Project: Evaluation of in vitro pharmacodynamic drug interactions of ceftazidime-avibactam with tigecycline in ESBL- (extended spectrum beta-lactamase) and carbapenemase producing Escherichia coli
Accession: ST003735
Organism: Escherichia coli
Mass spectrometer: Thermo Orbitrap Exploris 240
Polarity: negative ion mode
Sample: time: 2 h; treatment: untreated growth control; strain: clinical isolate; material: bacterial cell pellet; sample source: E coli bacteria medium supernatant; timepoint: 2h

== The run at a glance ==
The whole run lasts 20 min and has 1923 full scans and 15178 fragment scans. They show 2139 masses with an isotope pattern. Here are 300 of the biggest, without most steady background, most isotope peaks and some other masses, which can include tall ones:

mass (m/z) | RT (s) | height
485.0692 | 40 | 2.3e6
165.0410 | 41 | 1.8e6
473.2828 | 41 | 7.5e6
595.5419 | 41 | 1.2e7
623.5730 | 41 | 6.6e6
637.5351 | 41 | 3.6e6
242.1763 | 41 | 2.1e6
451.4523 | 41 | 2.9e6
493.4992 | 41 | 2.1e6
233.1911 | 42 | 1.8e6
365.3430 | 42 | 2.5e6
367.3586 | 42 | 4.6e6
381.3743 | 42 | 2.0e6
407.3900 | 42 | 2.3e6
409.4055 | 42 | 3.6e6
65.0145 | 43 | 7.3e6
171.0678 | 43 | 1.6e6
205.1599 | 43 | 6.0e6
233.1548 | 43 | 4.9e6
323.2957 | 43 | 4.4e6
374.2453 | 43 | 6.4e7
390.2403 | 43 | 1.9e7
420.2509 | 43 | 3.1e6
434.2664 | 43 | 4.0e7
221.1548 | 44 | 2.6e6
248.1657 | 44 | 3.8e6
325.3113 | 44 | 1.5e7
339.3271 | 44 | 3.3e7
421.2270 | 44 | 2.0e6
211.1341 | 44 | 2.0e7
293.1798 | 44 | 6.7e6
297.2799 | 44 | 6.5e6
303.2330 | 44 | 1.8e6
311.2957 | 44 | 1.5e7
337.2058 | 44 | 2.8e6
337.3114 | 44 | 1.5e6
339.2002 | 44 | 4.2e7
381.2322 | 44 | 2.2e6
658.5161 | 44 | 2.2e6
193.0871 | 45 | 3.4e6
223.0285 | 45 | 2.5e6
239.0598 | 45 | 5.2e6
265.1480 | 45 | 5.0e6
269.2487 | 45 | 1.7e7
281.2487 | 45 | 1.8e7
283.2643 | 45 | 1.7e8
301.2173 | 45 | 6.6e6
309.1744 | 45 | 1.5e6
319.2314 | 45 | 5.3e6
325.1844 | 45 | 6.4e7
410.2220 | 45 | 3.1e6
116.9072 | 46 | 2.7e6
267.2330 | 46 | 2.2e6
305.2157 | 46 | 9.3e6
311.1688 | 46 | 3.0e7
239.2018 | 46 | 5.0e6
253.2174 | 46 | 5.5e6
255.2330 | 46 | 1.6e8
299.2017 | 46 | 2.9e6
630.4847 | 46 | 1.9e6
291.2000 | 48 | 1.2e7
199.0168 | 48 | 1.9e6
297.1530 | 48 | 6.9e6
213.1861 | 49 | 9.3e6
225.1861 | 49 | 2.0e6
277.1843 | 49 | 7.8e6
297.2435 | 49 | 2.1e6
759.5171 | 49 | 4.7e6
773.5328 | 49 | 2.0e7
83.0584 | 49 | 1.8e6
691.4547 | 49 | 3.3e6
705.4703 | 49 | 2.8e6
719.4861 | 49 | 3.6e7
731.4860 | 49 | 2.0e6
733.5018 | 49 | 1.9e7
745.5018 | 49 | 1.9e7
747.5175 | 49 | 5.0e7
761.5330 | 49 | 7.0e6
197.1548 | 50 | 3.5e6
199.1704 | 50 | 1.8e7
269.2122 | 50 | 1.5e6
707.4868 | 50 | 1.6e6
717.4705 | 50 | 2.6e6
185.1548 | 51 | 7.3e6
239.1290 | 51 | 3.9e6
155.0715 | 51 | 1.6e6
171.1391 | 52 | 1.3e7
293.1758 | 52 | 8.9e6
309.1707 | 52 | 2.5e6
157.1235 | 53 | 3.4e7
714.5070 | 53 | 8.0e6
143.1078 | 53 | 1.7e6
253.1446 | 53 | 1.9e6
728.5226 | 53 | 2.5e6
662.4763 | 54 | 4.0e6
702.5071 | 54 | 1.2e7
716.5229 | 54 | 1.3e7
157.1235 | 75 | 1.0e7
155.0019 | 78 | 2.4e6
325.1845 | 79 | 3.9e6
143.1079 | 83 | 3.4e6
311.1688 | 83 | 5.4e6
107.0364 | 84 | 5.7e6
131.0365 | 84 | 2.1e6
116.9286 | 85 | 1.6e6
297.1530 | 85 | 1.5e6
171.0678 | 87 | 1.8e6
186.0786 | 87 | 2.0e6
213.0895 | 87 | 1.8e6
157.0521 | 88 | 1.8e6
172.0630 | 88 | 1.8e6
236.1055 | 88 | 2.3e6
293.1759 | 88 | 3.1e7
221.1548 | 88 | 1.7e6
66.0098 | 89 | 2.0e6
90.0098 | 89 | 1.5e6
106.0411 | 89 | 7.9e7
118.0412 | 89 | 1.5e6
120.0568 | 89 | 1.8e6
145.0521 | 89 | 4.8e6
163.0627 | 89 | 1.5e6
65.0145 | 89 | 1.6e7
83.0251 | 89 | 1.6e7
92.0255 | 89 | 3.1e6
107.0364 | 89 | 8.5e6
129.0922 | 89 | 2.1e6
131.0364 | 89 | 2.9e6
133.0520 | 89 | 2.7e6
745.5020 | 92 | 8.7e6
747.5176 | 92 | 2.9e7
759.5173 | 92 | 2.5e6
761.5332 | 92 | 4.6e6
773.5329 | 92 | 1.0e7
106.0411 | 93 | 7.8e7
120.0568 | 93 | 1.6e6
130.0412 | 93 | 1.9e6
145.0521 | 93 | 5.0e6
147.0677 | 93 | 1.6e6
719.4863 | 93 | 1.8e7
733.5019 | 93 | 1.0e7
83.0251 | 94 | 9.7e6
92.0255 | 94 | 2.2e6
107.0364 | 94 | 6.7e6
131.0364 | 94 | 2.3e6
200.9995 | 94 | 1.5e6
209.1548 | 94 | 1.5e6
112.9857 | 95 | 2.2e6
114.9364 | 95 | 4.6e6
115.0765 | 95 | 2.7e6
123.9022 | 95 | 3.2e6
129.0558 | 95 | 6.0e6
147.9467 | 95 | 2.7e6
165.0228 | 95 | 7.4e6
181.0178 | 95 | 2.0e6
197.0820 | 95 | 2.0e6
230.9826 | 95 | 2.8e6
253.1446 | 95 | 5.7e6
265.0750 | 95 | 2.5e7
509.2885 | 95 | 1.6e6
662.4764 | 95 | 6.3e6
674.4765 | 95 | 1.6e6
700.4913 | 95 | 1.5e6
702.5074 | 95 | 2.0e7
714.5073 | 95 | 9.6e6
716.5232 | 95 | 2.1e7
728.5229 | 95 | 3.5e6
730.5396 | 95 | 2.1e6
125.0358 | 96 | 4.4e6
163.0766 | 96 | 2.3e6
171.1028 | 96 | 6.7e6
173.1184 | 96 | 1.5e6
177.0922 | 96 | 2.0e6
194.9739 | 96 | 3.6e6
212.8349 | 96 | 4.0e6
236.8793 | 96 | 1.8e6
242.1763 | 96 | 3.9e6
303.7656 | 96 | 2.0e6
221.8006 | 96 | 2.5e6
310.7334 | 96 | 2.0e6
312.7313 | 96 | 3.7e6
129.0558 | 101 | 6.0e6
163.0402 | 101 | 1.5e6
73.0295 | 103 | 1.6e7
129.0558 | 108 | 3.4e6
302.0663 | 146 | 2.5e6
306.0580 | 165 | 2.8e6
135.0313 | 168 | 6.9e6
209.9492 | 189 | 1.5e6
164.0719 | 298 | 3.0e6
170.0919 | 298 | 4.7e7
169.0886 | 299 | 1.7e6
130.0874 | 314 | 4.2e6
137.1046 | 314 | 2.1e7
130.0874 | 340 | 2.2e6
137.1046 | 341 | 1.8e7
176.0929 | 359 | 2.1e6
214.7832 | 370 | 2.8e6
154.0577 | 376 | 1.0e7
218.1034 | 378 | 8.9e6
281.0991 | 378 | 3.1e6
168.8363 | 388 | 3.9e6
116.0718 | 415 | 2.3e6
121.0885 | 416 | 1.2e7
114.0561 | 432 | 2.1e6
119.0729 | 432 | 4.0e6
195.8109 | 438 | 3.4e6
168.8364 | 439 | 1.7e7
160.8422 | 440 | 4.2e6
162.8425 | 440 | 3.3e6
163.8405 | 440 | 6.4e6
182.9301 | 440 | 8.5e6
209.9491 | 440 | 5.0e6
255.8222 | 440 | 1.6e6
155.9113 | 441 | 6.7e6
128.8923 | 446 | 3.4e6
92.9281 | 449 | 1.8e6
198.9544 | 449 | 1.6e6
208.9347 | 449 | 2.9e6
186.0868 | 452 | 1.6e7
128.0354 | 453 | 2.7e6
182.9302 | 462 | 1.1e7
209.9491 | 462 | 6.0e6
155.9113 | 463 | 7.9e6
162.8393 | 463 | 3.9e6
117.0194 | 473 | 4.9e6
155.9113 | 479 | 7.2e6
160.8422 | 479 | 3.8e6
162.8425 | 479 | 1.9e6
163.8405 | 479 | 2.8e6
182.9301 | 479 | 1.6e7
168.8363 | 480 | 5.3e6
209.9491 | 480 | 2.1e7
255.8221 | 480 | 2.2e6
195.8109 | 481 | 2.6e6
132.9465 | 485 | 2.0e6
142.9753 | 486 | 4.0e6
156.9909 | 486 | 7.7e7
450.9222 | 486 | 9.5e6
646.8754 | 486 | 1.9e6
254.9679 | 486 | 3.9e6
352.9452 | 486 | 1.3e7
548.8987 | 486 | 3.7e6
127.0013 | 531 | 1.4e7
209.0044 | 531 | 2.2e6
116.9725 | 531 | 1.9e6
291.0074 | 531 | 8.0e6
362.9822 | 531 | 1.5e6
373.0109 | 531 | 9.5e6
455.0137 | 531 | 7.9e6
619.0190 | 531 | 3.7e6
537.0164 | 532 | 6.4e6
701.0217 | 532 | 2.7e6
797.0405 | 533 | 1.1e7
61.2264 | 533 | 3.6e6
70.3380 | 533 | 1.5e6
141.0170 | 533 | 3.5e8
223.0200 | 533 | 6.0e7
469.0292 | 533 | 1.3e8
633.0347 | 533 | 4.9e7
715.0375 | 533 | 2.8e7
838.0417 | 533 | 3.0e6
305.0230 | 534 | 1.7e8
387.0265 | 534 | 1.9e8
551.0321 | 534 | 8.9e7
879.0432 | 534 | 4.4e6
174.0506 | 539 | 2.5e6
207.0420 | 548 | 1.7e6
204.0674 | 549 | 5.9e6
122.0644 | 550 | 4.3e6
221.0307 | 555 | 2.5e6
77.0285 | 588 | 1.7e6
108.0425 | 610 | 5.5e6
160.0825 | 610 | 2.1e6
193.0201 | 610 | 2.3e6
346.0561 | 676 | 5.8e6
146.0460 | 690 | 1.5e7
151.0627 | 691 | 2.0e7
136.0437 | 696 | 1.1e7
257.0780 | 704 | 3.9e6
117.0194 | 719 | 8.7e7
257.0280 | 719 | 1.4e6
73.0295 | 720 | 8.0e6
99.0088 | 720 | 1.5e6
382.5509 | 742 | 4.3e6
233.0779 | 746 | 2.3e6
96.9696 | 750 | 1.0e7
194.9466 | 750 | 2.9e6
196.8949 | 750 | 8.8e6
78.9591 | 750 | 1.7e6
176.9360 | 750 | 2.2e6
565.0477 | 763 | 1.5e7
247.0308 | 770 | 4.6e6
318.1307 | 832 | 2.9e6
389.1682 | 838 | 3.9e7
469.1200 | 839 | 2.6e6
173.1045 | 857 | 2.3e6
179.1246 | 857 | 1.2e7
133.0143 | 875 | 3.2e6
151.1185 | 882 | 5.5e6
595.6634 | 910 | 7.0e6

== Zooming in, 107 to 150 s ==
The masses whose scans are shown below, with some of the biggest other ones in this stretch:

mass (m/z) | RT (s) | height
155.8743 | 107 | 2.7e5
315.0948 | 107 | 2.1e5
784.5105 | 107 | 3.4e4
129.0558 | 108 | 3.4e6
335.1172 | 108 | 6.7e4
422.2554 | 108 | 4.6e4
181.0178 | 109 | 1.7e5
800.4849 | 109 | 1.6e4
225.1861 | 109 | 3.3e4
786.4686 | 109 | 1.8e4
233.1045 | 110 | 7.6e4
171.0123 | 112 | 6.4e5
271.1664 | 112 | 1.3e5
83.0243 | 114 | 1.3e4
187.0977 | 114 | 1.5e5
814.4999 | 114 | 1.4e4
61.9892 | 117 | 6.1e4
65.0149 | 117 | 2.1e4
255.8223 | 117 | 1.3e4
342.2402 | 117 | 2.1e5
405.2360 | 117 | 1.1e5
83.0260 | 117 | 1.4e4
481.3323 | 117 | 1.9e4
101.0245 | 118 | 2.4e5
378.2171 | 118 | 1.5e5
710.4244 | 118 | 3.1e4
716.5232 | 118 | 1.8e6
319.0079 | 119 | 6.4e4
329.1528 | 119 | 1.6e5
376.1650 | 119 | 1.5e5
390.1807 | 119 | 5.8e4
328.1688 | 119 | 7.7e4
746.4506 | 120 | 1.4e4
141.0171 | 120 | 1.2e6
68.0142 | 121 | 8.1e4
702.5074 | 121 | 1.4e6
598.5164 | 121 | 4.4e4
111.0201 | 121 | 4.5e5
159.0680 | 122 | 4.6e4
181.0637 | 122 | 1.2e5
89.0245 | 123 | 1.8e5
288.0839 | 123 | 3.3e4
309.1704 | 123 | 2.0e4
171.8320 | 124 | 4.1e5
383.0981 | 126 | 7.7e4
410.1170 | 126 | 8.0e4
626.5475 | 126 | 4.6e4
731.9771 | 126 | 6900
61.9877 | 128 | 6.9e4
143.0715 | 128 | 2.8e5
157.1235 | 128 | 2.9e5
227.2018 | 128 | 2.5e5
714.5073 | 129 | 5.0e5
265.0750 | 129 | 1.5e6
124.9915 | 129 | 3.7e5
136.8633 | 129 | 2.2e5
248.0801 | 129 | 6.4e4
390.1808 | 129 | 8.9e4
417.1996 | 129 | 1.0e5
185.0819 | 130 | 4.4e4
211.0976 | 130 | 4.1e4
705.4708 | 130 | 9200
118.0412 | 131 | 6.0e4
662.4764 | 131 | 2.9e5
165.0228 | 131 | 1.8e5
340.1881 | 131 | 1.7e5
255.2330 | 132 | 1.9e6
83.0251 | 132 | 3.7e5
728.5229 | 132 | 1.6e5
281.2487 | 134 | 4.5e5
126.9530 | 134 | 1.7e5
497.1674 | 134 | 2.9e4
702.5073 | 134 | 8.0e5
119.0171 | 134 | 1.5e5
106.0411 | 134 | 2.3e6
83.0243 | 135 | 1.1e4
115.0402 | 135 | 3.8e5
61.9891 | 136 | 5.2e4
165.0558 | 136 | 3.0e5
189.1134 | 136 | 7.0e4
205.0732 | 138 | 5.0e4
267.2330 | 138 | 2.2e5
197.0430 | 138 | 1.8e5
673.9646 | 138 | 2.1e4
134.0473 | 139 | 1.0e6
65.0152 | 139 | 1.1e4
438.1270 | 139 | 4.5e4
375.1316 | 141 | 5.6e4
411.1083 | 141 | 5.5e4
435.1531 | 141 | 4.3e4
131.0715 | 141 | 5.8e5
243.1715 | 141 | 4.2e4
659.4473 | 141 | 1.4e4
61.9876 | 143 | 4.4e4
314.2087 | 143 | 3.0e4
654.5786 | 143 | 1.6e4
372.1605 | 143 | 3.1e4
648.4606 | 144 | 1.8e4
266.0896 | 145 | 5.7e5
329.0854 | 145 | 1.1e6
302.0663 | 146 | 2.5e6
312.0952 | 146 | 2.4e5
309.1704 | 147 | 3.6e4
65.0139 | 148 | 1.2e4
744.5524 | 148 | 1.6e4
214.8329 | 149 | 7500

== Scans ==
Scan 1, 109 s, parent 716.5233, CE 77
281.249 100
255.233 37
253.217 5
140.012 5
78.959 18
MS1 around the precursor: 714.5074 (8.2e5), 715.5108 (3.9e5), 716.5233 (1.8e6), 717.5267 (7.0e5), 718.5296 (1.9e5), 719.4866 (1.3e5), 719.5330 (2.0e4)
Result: Level 3: PE 16:0_18:1 | C39H76NO8P | [M-H]-. Chain lengths come from the fragments; sn-positions and double-bond positions are open.
Annotated peaks:
- m/z 281.249 C18H33O2-
- m/z 255.233 C16H31O2-
- m/z 253.217 C16H29O2-
- m/z 140.012 C2H7NO4P-
- m/z 78.959 O3P-

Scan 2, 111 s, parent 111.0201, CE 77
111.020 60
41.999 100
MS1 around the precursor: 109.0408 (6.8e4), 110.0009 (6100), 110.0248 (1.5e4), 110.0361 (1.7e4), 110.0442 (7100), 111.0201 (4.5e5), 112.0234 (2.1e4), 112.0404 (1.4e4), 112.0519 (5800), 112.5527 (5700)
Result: The ion is C4H3N2O2-. This scan alone may not settle the call.
Annotated peaks:
- m/z 111.020 precursor
- m/z 41.999 CNO-

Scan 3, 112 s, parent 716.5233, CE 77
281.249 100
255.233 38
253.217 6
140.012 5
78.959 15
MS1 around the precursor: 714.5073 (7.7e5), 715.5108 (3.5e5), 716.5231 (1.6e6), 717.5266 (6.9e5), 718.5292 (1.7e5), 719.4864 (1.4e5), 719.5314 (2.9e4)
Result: [M-H]- of PE 16:0_18:1, C39H76NO8P (rule-based lipid annotation).
Annotated peaks:
- m/z 281.249 C18H33O2-
- m/z 255.233 C16H31O2-
- m/z 253.217 C16H29O2-
- m/z 140.012 C2H7NO4P-
- m/z 78.959 O3P-

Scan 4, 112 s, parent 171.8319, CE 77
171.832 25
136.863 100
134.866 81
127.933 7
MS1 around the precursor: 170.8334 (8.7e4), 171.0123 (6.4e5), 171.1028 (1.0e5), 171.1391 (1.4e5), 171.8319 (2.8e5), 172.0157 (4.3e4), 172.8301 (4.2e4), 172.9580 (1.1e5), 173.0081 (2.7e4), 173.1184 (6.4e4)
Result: Reads as inorganic or metal-containing ion. This scan alone may not settle the call.

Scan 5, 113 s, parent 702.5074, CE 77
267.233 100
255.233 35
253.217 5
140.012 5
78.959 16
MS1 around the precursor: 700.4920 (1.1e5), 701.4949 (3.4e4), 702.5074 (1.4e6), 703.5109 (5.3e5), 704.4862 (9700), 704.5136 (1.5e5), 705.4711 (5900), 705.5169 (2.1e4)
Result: The fragments point to phosphatidylethanolamine: PE 16:0_17:1, C38H74NO8P, [M-H]-.
Annotated peaks:
- m/z 267.233 C17H31O2-
- m/z 255.233 C16H31O2-
- m/z 253.217 C16H29O2-
- m/z 140.012 C2H7NO4P-
- m/z 78.959 O3P-

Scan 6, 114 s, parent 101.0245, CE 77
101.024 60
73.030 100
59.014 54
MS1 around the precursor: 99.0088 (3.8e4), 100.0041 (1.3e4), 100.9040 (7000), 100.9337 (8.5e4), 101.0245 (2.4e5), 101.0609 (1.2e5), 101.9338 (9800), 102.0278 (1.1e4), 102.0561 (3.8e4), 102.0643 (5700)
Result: Ion C4H5O3-, likely [M-H]- of C4H6O3; structure open.
Annotated peaks:
- m/z 101.024 precursor
- m/z 73.030 C3H5O2-
- m/z 59.014 C2H3O2-

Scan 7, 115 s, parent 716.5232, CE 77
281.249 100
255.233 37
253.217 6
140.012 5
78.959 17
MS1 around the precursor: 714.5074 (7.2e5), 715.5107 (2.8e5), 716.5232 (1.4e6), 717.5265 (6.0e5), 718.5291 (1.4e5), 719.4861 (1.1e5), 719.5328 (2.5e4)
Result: [M-H]- of PE 16:0_18:1, C39H76NO8P (rule-based lipid annotation).
Annotated peaks:
- m/z 281.249 C18H33O2-
- m/z 255.233 C16H31O2-
- m/z 253.217 C16H29O2-
- m/z 140.012 C2H7NO4P-
- m/z 78.959 O3P-

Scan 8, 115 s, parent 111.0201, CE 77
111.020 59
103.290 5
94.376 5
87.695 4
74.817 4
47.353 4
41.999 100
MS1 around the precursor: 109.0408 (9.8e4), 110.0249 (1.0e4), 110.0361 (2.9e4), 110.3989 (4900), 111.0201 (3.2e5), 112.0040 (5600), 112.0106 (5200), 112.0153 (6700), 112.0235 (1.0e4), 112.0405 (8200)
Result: The ion is C4H3N2O2-. This scan alone may not settle the call.
Annotated peaks:
- m/z 111.020 precursor
- m/z 41.999 CNO-

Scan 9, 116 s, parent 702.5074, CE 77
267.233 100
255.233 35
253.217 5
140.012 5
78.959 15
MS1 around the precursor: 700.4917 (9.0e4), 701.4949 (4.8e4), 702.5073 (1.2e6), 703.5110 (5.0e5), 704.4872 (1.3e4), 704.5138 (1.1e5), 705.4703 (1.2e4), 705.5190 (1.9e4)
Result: Level 3: PE 16:0_17:1 | C38H74NO8P | [M-H]-. Chain lengths come from the fragments; sn-positions and double-bond positions are open.
Annotated peaks:
- m/z 267.233 C17H31O2-
- m/z 255.233 C16H31O2-
- m/z 253.217 C16H29O2-
- m/z 140.012 C2H7NO4P-
- m/z 78.959 O3P-

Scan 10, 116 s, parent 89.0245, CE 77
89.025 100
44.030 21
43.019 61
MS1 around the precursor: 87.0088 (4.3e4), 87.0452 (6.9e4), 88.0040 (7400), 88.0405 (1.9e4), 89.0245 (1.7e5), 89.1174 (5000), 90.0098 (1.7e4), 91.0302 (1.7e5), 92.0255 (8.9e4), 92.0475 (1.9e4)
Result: The ion is C3H5O3-.
Annotated peaks:
- m/z 89.025 precursor
- m/z 43.019 C2H3O-

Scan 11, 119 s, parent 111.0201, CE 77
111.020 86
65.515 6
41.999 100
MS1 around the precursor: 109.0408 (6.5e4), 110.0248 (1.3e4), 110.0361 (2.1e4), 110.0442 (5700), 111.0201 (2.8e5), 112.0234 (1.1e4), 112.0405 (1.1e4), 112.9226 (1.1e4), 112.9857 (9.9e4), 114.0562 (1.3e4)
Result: The ion is C4H3N2O2-. This scan alone may not settle the call.
Annotated peaks:
- m/z 111.020 precursor
- m/z 41.999 CNO-

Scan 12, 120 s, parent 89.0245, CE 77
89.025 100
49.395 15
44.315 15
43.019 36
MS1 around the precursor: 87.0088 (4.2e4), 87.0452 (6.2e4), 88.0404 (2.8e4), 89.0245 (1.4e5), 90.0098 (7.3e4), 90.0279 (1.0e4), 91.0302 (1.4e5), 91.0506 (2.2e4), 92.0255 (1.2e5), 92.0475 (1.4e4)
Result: The ion is C3H5O3-. This scan alone may not settle the call.
Annotated peaks:
- m/z 89.025 precursor
- m/z 43.019 C2H3O-

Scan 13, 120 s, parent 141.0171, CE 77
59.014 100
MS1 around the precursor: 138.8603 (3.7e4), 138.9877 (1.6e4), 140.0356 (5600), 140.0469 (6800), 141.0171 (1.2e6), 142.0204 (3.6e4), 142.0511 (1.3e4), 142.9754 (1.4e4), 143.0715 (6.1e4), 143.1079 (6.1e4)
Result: Tentative composition C4H6NaO4-. Another ion of the same compound would help confirm this.
Annotated peaks:
- m/z 59.014 C2H3O2-

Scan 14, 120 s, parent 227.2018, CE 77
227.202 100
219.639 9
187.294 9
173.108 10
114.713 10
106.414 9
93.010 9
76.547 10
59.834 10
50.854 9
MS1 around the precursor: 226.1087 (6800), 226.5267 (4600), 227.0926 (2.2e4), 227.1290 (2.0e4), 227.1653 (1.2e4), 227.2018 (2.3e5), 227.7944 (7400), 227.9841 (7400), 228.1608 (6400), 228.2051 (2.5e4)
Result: The ion is C14H27O2-. This scan alone may not settle the call.

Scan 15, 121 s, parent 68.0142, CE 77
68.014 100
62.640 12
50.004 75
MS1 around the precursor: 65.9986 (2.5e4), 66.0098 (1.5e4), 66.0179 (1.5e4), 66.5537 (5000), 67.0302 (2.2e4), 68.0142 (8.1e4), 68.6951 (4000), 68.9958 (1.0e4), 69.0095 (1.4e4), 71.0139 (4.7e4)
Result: Ion C3H2NO-, likely [M-H]- of C3H3NO; structure open. This scan alone may not settle the call.
Annotated peaks:
- m/z 68.014 precursor
- m/z 50.004 C3N-

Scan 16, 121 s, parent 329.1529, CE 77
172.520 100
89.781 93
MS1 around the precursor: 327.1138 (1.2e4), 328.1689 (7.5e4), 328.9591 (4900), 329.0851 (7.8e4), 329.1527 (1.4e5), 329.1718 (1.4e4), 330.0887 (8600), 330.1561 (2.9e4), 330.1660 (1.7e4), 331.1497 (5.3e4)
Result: The ion is C17H26ClO4-. Another ion of the same compound would help confirm this. Much of the strong signal is not assigned to this ion.

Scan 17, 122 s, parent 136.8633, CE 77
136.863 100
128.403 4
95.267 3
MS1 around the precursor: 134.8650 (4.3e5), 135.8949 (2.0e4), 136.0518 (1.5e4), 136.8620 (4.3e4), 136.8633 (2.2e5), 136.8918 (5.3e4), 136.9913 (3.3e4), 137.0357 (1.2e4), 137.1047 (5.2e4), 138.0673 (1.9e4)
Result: Reads as inorganic or metal-containing ion. This scan alone may not settle the call.

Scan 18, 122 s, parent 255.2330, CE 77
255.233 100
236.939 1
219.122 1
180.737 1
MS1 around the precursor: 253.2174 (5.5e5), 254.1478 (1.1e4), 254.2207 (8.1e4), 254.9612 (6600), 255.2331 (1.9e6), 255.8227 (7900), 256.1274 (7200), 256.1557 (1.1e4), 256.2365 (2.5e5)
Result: The ion is C16H31O2-. This scan alone may not settle the call.

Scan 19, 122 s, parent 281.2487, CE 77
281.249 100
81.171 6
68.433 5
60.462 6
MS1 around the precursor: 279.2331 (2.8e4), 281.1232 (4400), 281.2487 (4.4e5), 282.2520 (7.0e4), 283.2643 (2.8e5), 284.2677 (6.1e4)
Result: The ion is C18H33O2-. This scan alone may not settle the call.

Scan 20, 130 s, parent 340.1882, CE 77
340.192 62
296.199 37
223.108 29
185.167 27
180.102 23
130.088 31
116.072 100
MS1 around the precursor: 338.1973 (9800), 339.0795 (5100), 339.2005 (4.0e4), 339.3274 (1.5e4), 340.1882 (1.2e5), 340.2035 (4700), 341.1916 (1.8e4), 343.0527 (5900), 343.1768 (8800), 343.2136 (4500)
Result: Neutral losses: CO2 to 296.199. Candidate ion formulas, none certain: C16H26N3O5-, score 0.21. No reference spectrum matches.

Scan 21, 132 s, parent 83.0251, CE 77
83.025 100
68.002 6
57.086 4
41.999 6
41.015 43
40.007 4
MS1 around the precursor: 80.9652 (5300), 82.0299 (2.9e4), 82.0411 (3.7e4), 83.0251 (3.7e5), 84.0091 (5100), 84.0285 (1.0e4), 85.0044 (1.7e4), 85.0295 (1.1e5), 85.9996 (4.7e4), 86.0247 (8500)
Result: Ion C3H3N2O-, likely [M-H]- of C3H4N2O; structure open.
Annotated peaks:
- m/z 83.025 precursor
- m/z 68.002 C2N2O-•
- m/z 41.999 CNO-
Ranked candidates for C3H4N2O [M-H]-:
- 43% N-cyanoacetamide, CC(=O)NC#N
- 57% not listed

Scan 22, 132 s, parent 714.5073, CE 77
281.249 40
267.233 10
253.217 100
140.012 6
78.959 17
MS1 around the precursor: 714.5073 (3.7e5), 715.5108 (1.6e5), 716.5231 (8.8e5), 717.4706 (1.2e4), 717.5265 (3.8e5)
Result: phosphatidylethanolamine; PE 16:1_18:1; C39H74NO8P; [M-H]-. Double-bond positions are not determined.
Annotated peaks:
- m/z 281.249 C18H33O2-
- m/z 267.233 C17H31O2-
- m/z 253.217 C16H29O2-
- m/z 140.012 C2H7NO4P-
- m/z 78.959 O3P-

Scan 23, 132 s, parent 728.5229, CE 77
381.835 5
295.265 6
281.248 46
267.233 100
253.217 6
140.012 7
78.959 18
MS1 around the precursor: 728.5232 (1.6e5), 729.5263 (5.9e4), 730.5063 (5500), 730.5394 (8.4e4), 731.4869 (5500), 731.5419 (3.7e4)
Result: Lipid: PE 17:1_18:1 (C40H76NO8P, [M-H]-).
Annotated peaks:
- m/z 295.265 C19H35O2-
- m/z 281.248 C18H33O2-
- m/z 267.233 C17H31O2-
- m/z 253.217 C16H29O2-
- m/z 140.012 C2H7NO4P-
- m/z 78.959 O3P-

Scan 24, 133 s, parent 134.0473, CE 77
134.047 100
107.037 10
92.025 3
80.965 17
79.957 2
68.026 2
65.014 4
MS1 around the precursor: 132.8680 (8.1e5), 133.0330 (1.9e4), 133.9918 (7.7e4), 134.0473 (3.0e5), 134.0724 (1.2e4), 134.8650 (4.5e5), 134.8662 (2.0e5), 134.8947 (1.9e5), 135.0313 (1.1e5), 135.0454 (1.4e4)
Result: The ion is C5H4N5-.

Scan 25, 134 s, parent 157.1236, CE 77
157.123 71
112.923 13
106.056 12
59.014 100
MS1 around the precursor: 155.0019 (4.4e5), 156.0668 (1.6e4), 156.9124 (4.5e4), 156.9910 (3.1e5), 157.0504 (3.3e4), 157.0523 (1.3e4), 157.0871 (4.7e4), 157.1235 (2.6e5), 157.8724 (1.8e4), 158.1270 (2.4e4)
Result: Ion C9H17O2-, likely [M-H]- of C9H18O2; structure open.
Annotated peaks:
- m/z 157.123 precursor
- m/z 59.014 C2H3O2-
Ranked candidates for C9H18O2 [M-H]-:
- 13% Heptyl acetate, CCCCCCCOC(C)=O
- 7% 3,5,5-trimethyl-hexanoic acid, CC(CC(=O)O)CC(C)(C)C
- 80% not listed

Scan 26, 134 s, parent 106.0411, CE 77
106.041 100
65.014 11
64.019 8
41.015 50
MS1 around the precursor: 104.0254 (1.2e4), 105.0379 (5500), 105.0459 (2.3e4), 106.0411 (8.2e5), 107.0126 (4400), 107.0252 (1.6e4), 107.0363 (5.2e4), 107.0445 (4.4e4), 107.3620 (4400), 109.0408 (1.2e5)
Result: Ion C5H4N3-, likely [M-H]- of C5H5N3; structure open.
Annotated peaks:
- m/z 106.041 precursor
- m/z 65.014 C3HN2-
- m/z 64.019 C4H2N-
Ranked candidates for C5H5N3 [M-H]-:
- 11% 5-ethynyl-1H-imidazol-2-amine, C#Cc1cnc(N)[nH]1
- 4% CC(CC#N)=NC#N (in silico)
- 85% not listed

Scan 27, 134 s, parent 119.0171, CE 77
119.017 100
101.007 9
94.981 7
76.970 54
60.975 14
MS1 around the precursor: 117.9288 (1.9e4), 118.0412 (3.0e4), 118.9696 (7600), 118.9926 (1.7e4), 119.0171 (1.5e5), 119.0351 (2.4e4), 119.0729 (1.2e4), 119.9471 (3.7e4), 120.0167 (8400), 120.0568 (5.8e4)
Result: Tentative composition C4H7O2S-. Likely class: Sulfonyls.
Annotated peaks:
- m/z 119.017 precursor
- m/z 101.007 C4H5OS-
- m/z 76.970 CHO2S-
- m/z 60.975 CHOS-

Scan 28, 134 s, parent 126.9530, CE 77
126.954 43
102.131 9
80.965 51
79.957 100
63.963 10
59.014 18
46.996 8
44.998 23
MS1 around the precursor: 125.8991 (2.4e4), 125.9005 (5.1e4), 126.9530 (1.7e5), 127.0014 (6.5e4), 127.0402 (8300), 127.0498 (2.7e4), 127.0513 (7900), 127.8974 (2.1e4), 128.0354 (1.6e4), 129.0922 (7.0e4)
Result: Ion CH3O3S2-, likely [M-H]- of CH4O3S2; structure open.
Annotated peaks:
- m/z 126.954 precursor
- m/z 80.965 HO3S-
- m/z 46.996 CH3S-
- m/z 44.998 CHO2-
Ranked candidates for CH4O3S2 [M-H]-:
- 38% sulfanylmethanesulfonic acid, O=S(=O)(O)CS
- 37% sulfosulfanylmethane, CSS(=O)(=O)O
- 25% not listed

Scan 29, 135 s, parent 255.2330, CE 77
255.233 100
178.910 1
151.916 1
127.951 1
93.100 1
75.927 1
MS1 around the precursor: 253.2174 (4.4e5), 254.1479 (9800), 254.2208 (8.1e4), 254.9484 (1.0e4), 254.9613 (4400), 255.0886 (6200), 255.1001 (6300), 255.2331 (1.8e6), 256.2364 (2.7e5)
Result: Tentative composition C16H31O2-. May be an in-source fragment.

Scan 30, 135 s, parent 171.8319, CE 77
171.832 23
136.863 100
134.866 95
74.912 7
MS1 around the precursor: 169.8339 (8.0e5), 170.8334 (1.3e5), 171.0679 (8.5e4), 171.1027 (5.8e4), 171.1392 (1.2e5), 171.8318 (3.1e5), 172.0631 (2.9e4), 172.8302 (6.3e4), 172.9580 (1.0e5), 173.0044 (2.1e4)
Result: Reads as inorganic or metal-containing ion. This scan alone may not settle the call.

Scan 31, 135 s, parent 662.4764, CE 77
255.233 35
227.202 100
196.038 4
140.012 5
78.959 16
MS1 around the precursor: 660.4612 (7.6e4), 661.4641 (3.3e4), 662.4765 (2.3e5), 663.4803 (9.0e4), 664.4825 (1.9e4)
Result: phosphatidylethanolamine; PE 14:0_16:0; C35H70NO8P; [M-H]-.
Annotated peaks:
- m/z 255.233 C16H31O2-
- m/z 227.202 C14H27O2-
- m/z 196.038 C5H11NO5P-
- m/z 140.012 C2H7NO4P-
- m/z 78.959 O3P-

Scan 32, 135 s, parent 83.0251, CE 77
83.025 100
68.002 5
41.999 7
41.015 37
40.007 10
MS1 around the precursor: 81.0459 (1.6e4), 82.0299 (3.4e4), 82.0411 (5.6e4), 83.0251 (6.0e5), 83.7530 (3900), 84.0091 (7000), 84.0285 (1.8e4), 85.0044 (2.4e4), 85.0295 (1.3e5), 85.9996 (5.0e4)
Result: Ion C3H3N2O-, likely [M-H]- of C3H4N2O; structure open.
Annotated peaks:
- m/z 83.025 precursor
- m/z 68.002 C2N2O-•
- m/z 41.999 CNO-
Ranked candidates for C3H4N2O [M-H]-:
- 43% N-cyanoacetamide, CC(=O)NC#N
- 57% not listed

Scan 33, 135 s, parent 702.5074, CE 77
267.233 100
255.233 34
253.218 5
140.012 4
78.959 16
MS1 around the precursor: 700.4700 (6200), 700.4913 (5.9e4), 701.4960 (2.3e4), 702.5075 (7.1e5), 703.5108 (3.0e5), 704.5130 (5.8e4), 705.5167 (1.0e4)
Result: PE 16:0_17:1, C38H74NO8P, [M-H]-; phosphatidylethanolamine by its class-specific fragments. Chain lengths come from the fragments; sn-positions and double-bond positions are open.
Annotated peaks:
- m/z 267.233 C17H31O2-
- m/z 255.233 C16H31O2-
- m/z 253.218 C16H29O2-
- m/z 140.012 C2H7NO4P-
- m/z 78.959 O3P-

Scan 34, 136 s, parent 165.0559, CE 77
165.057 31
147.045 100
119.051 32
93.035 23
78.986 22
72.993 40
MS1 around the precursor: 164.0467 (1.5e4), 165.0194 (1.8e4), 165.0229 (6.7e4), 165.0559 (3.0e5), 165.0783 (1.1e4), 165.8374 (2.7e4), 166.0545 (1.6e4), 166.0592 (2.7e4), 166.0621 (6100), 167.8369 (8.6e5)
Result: The ion is C9H9O3-. Likely class: Phenylpropanoic acids.
Annotated peaks:
- m/z 165.057 precursor
- m/z 147.045 C9H7O2-
- m/z 119.051 C8H7O-
- m/z 93.035 C6H5O-
- m/z 72.993 C2HO3-

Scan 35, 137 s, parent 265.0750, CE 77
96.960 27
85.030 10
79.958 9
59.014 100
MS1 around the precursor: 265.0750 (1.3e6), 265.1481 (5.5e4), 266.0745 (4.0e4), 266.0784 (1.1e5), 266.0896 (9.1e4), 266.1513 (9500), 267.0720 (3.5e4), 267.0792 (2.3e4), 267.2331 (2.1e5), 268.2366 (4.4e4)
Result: Tentative composition C10H17O6S-. This scan alone may not settle the call.
Annotated peaks:
- m/z 96.960 HO4S-
- m/z 85.030 C4H5O2-
- m/z 59.014 C2H3O2-

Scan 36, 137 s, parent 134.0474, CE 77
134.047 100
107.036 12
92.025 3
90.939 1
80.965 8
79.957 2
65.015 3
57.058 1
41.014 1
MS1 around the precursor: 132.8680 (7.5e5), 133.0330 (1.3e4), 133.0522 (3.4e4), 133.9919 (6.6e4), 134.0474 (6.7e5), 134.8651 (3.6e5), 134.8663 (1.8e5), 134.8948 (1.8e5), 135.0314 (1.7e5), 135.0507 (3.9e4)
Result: Likely Adenine, Nc1nc[nH]c2ncnc1-2 (C5H5N5, [M-H]-).
Annotated peaks:
- m/z 134.047 precursor
- m/z 107.036 C4H3N4-
- m/z 92.025 C4H2N3-
- m/z 65.015 C3HN2-
Ranked candidates for C5H5N5 [M-H]-:
- 81% Adenine, Nc1nc[nH]c2ncnc1-2
- 19% not listed

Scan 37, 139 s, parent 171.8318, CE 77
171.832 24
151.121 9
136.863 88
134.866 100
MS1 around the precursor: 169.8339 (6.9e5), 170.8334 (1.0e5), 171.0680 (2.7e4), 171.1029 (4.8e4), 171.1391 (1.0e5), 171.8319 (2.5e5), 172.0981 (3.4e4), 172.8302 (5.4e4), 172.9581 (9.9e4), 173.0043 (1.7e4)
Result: Reads as inorganic or metal-containing ion. This scan alone may not settle the call.

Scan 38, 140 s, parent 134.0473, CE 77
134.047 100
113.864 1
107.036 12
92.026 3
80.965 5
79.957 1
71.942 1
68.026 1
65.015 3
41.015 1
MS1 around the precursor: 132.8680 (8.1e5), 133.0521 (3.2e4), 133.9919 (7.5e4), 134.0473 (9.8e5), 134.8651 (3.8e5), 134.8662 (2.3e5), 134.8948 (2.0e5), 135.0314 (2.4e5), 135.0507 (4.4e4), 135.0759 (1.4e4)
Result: [M-H]- of C5H5N5: Adenine, Nc1nc[nH]c2ncnc1-2.
Annotated peaks:
- m/z 134.047 precursor
- m/z 107.036 C4H3N4-
- m/z 92.026 C4H2N3-
- m/z 65.015 C3HN2-
Ranked candidates for C5H5N5 [M-H]-:
- 91% Adenine, Nc1nc[nH]c2ncnc1-2
- 9% not listed

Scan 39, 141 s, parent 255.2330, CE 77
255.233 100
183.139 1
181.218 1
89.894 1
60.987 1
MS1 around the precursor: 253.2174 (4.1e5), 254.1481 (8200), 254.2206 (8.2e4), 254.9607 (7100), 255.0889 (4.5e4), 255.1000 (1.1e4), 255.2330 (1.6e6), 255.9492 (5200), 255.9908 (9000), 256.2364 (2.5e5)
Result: The ion is C16H31O2-. May be an in-source fragment.

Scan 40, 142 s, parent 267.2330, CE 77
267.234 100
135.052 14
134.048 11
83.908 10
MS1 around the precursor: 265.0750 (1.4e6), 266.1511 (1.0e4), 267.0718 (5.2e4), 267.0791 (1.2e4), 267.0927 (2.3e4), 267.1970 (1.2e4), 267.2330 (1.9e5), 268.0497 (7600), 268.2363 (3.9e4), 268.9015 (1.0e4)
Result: Tentative composition C17H31O2-.

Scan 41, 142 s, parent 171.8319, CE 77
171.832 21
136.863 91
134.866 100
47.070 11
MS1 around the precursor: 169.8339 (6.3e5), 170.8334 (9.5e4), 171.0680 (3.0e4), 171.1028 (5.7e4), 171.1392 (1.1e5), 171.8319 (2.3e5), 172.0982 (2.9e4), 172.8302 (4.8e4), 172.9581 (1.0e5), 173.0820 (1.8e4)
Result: Reads as inorganic or metal-containing ion.

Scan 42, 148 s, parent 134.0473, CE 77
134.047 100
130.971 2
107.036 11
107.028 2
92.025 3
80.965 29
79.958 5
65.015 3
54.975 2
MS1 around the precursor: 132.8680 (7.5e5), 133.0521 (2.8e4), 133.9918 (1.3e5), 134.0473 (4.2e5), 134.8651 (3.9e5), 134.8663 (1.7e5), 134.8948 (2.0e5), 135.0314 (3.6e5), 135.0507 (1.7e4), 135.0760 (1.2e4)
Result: The ion is C5H4N5-. May be an in-source fragment.

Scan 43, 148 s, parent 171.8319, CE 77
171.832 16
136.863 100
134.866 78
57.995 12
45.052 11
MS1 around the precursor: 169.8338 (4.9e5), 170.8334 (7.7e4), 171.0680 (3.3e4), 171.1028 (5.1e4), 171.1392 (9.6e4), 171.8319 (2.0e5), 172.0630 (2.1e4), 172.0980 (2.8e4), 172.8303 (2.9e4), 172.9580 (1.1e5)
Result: Reads as inorganic or metal-containing ion.

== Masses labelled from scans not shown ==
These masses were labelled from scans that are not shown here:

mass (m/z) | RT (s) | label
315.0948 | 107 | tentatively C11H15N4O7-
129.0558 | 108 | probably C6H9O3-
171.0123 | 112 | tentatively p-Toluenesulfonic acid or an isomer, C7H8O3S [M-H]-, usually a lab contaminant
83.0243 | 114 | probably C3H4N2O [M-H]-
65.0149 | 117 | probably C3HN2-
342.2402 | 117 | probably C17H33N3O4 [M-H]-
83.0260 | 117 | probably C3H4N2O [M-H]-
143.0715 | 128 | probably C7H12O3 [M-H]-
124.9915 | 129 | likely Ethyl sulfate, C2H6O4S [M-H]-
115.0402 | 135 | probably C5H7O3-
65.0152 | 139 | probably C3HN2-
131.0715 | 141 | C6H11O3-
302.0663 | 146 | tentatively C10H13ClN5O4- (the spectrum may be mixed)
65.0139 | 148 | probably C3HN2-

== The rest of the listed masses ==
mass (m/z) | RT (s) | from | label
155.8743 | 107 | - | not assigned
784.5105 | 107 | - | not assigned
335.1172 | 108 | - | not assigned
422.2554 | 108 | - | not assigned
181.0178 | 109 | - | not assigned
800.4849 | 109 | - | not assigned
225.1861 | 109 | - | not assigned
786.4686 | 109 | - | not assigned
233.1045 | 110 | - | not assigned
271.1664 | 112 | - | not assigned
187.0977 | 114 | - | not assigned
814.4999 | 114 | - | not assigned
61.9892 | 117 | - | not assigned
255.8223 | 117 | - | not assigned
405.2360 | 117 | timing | probably [M+NO3]- of the molecule that gives 342.2402 (C17H33N3O4)
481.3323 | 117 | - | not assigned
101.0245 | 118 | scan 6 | probably C4H6O3 [M-H]-
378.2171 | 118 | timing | probably [M+Cl]- of the molecule that gives 342.2402 (C17H33N3O4)
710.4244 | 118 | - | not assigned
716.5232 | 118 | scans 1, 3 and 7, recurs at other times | PE 16:0_18:1, C39H76NO8P [M-H]- (perhaps background, or a peak's tail)
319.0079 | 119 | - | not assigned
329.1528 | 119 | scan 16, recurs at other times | probably C17H26ClO4- (the spectrum may be mixed) (perhaps background, or a peak's tail)
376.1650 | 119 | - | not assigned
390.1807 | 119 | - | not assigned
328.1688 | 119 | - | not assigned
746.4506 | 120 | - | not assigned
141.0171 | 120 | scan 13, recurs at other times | tentatively C4H6NaO4- (perhaps background, or a peak's tail)
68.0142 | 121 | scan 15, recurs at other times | probably C3H3NO [M-H]- (perhaps background, or a peak's tail)
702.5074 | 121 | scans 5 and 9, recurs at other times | PE 16:0_17:1, C38H74NO8P [M-H]- (perhaps background, or a peak's tail)
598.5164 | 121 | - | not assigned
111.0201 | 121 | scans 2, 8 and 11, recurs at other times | probably C4H3N2O2- (perhaps background, or a peak's tail)
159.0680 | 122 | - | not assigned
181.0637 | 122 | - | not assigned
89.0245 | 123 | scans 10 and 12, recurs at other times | C3H5O3- (perhaps background, or a peak's tail)
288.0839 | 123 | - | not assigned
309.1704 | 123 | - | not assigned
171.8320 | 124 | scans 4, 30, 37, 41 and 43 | probably an inorganic or metal-containing ion
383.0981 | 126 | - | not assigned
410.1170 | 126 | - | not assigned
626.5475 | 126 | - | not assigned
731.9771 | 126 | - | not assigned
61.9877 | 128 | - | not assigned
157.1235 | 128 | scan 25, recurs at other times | probably C9H18O2 [M-H]- (perhaps background, or a peak's tail)
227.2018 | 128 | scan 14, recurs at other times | probably C14H27O2- (perhaps background, or a peak's tail)
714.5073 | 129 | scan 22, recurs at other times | PE 16:1_18:1, C39H74NO8P [M-H]- (perhaps background, or a peak's tail)
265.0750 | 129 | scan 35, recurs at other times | tentatively C10H17O6S- (perhaps background, or a peak's tail)
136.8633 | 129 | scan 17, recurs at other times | probably an inorganic or metal-containing ion (perhaps background, or a peak's tail)
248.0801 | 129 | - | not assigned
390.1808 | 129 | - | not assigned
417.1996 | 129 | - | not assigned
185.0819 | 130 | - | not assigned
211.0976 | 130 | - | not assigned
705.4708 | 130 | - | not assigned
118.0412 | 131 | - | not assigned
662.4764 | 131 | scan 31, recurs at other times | PE 14:0_16:0, C35H70NO8P [M-H]- (perhaps background, or a peak's tail)
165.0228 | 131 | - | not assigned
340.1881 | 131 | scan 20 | not assigned
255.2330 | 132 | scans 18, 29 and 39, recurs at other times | probably C16H31O2- (perhaps background, or a peak's tail)
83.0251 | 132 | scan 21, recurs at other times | probably C3H4N2O [M-H]- (perhaps background, or a peak's tail)
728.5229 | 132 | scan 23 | PE 17:1_18:1, C40H76NO8P [M-H]-
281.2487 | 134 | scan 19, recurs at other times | probably C18H33O2- (perhaps background, or a peak's tail)
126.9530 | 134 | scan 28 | probably CH4O3S2 [M-H]-
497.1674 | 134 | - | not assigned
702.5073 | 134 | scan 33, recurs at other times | PE 16:0_17:1, C38H74NO8P [M-H]- (perhaps background, or a peak's tail)
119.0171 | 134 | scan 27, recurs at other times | tentatively C4H7O2S- (perhaps background, or a peak's tail)
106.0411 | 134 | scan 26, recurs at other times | probably C5H5N3 [M-H]- (perhaps background, or a peak's tail)
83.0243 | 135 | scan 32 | probably C3H4N2O [M-H]-
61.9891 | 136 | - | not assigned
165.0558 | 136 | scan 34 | C9H9O3-
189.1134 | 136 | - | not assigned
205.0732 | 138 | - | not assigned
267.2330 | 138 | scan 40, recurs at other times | tentatively C17H31O2- (perhaps background, or a peak's tail)
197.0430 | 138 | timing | probably [M+NO3]- of the molecule that gives 134.0473 (likely Adenine)
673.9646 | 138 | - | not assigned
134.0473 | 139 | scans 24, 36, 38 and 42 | likely Adenine, C5H5N5 [M-H]-
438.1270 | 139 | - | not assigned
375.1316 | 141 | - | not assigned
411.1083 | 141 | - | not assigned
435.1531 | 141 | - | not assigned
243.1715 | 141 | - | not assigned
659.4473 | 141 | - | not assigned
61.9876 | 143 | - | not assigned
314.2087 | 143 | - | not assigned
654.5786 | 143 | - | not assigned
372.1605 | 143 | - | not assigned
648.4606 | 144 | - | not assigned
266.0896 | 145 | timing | probably [M-H]- of the molecule that gives 302.0663 (tentatively C10H13N5O4)
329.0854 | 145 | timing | probably [M+NO3]- of the molecule that gives 302.0663 (tentatively C10H13N5O4)
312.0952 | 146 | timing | probably [M+HCOO]- of the molecule that gives 302.0663 (tentatively C10H13N5O4)
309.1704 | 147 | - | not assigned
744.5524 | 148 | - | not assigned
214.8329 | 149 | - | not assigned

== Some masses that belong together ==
- At 117 s, 3 masses probably come from one molecule, C17H33N3O4: 342.2402 [M-H]-, 378.2171 [M+Cl]- and 405.2360 [M+NO3]-.
- At 139 s, 2 masses probably come from one molecule, likely Adenine (C5H5N5): 134.0473 [M-H]- and 197.0430 [M+NO3]-.
- At 146 s, 4 masses probably come from one molecule, C10H13N5O4: 302.0663 [M+Cl]-, 266.0896 [M-H]-, 312.0952 [M+HCOO]- and 329.0854 [M+NO3]-.